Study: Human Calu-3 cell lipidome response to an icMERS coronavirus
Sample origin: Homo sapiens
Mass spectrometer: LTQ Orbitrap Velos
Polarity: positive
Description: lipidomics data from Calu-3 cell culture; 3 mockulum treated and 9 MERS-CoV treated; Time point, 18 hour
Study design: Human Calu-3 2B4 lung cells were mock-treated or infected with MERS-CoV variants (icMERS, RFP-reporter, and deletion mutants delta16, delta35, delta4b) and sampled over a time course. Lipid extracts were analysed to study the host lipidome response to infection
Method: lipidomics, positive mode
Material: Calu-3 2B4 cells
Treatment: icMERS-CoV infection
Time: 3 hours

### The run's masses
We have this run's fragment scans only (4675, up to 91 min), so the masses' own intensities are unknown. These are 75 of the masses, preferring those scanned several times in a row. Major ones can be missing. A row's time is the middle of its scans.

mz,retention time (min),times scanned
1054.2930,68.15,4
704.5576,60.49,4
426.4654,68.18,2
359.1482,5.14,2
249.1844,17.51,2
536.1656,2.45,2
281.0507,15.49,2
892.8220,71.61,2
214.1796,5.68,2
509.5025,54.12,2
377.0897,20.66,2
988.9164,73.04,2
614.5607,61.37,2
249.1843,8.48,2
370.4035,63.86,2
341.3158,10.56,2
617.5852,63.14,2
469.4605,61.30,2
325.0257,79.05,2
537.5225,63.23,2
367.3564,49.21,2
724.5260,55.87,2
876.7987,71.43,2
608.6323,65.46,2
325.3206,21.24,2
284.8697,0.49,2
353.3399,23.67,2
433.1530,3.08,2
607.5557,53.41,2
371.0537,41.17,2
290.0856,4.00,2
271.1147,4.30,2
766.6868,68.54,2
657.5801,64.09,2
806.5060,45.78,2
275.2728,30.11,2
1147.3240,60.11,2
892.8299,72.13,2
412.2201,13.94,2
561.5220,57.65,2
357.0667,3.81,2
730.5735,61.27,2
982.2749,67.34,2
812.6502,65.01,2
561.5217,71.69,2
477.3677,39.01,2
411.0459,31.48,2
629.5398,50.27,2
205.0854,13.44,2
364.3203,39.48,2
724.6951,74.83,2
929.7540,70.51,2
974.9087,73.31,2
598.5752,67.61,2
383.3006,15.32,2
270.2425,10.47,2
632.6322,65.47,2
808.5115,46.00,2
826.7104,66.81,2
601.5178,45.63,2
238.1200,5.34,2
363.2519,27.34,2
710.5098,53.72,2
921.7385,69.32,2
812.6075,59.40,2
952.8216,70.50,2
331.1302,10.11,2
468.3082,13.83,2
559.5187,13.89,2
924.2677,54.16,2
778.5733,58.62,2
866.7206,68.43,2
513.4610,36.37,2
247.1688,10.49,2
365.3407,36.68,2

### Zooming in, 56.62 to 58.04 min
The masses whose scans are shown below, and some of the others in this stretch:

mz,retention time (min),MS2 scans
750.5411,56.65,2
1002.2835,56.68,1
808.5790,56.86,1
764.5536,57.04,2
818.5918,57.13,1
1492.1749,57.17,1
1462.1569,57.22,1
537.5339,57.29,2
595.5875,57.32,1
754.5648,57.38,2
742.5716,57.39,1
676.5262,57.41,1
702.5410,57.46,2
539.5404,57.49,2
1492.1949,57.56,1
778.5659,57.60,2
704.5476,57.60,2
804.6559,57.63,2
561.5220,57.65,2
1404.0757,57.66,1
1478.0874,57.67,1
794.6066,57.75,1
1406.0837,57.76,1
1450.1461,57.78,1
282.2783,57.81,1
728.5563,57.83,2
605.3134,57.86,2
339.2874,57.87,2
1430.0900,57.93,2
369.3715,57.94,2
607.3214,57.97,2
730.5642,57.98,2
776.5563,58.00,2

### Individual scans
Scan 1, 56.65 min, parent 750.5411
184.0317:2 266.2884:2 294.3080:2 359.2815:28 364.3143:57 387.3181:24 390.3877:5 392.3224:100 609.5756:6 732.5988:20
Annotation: The ion is C43H77NO7P+. This scan alone may not settle the call.

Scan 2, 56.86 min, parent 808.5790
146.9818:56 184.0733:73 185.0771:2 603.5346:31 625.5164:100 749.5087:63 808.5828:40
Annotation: Tentative composition C44H84NNaO8P+. (p = 0.77). Class: Glycerophospholipids.
Peak assignments:
146.9818 C2H5NaO4P+
603.5346 C39H71O4+
749.5087 C41H75NaO8P+ loss of C3H9N
808.5828 C44H84NNaO8P+ precursor

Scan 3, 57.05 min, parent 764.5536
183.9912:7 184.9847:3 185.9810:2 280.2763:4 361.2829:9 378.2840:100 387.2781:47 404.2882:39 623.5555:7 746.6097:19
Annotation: The ion is C44H79NO7P+. This scan alone may not settle the call.

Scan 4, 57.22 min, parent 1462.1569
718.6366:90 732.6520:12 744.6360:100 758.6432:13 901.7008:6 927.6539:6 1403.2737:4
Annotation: Tentative composition C80H164N2NaO14P2+. Another ion of the same compound would help confirm this. Some main peaks are unassigned, so the spectrum may be mixed.

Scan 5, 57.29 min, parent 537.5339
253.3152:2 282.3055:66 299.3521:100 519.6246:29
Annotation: The ion is C34H69N2O2+. This scan alone may not settle the call.

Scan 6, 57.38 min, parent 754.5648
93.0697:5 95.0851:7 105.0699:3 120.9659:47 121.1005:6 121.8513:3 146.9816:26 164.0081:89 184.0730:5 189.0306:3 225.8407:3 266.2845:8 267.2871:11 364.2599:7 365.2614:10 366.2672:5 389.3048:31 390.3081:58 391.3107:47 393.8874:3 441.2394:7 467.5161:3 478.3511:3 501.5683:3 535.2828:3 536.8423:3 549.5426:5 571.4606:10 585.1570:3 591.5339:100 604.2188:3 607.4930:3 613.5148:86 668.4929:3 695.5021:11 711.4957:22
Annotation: Small ions: 121.1005 C9H13+, 95.0851 C7H11+.

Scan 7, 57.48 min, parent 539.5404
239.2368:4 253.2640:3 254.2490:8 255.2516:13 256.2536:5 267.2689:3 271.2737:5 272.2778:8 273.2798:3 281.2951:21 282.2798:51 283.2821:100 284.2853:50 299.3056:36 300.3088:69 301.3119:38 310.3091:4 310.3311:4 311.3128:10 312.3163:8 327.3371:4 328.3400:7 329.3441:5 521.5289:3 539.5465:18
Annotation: Tentative composition C34H69N2O2+. What was isolated is the M+2 isotope of that ion.

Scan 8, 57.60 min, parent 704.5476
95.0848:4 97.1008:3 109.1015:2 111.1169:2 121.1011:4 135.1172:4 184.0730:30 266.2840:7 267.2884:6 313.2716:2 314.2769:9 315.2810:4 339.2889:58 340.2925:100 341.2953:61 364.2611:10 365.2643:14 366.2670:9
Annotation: Tentative composition C39H77NO7P+. What was isolated is the M+2 isotope of that ion. (p = 0.70)

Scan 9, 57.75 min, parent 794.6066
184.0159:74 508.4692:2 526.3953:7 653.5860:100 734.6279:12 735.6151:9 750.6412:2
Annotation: C46H85NO7P+; most likely C46H84NO7P as [M+H]+. No structure assigned. This scan alone may not settle the call. (p = 0.78).
Peak assignments:
184.0159 C7H7NO3P+
653.5860 C44H77O3+

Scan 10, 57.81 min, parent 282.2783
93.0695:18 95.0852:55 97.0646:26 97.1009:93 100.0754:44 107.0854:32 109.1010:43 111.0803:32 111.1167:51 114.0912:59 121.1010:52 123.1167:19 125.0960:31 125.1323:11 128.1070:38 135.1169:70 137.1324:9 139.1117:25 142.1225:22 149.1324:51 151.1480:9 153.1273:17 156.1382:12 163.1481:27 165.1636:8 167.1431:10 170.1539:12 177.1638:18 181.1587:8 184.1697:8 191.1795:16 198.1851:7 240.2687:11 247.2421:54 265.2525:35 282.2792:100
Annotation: Tentatively the lipid FA 18:1 amide (C18H35NO, [M+H]+). (p = 0.62).
Peak assignments:
93.0695 C7H9+
95.0852 C7H11+
97.0646 C6H9O+
97.1009 C7H13+
100.0754 C5H10NO+
107.0854 C8H11+
109.1010 C8H13+
111.0803 C7H11O+
111.1167 C8H15+
114.0912 C6H12NO+
121.1010 C9H13+
123.1167 C9H15+
125.0960 C8H13O+
125.1323 C9H17+
128.1070 C7H14NO+
135.1169 C10H15+
137.1324 C10H17+
139.1117 C9H15O+
142.1225 C8H16NO+
149.1324 C11H17+
151.1480 C11H19+
153.1273 C10H17O+
156.1382 C9H18NO+
165.1636 C12H21+
167.1431 C11H19O+
170.1539 C10H20NO+
181.1587 C12H21O+
184.1697 C11H22NO+ loss of C7H14
198.1851 C12H24NO+ loss of C6H12
240.2687 C16H34N+ loss of C2H2O
247.2421 C18H31+ loss of H2O + NH3
265.2525 C18H33O+ loss of NH3
282.2792 C18H36NO+ precursor

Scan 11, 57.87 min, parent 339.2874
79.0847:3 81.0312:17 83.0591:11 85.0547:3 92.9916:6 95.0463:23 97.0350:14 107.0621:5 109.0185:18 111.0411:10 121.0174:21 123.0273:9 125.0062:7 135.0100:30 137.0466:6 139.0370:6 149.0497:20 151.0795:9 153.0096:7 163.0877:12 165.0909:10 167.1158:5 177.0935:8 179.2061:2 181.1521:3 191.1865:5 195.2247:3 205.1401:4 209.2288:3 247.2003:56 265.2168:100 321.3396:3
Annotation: The ion is C21H39O3+. This scan alone may not settle the call. Some main peaks are unassigned, so the spectrum may be mixed.

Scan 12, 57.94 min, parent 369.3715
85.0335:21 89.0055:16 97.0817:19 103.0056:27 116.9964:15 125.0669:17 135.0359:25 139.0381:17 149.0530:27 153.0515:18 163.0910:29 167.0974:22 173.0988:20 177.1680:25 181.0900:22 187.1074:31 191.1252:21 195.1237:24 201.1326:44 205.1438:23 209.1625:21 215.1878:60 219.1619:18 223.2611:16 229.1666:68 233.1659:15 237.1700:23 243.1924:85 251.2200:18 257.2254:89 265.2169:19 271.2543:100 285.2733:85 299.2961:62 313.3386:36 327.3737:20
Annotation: Tentative composition C24H49O2+. This scan alone may not settle the call. Some main peaks are unassigned, so the spectrum may be mixed.

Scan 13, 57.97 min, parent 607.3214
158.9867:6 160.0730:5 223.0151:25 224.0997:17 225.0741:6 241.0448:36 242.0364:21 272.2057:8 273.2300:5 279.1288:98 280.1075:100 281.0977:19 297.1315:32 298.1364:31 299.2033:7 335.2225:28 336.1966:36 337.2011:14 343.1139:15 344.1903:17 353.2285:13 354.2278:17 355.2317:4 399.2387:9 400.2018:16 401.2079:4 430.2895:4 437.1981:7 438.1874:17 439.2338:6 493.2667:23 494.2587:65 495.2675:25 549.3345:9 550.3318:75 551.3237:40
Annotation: Tentative composition C33H51O6P2+. What was isolated is the M+2 isotope of that ion.

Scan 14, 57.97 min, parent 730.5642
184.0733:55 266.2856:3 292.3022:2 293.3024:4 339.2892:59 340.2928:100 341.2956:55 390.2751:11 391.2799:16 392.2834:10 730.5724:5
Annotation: Tentative composition C41H79NO7P+. What was isolated is the M+2 isotope of that ion. (p = 0.63)

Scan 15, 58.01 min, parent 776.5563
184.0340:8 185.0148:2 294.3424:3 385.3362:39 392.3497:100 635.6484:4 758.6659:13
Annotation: Tentative composition C45H79NO7P+. This scan alone may not settle the call.

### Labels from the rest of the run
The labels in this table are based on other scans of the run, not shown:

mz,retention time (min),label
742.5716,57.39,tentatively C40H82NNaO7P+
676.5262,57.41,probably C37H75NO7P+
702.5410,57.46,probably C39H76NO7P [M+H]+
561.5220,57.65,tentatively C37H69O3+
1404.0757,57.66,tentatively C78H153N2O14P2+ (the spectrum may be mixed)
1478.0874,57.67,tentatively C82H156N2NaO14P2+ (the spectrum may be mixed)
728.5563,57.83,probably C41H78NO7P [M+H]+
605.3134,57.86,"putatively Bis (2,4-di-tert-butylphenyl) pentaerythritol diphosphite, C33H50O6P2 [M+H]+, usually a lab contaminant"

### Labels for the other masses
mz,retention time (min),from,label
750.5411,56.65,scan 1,probably C43H77NO7P+
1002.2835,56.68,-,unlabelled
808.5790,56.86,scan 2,tentatively C44H84NNaO8P+
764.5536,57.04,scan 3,probably C44H79NO7P+
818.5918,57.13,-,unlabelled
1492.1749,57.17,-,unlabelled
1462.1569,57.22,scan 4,tentatively C80H164N2NaO14P2+ (the spectrum may be mixed)
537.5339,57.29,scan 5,probably C34H69N2O2+
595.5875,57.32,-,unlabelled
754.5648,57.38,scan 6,unlabelled
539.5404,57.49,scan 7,perhaps an isotope peak of C34H69N2O2+
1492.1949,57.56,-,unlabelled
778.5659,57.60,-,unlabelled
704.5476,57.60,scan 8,perhaps an isotope peak of C39H77NO7P+
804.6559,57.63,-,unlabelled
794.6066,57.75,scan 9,probably C46H84NO7P [M+H]+
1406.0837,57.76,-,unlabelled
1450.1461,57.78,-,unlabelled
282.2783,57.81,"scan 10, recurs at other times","tentatively FA 18:1 amide, C18H35NO [M+H]+, usually a lab contaminant (perhaps background, or a peak's tail)"
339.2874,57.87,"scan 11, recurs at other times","probably C21H39O3+ (the spectrum may be mixed) (perhaps background, or a peak's tail)"
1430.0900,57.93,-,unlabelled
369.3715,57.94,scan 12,tentatively C24H49O2+ (the spectrum may be mixed)
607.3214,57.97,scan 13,perhaps an isotope peak of C33H51O6P2+
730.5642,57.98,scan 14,perhaps an isotope peak of C41H79NO7P+
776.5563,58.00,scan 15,tentatively C45H79NO7P+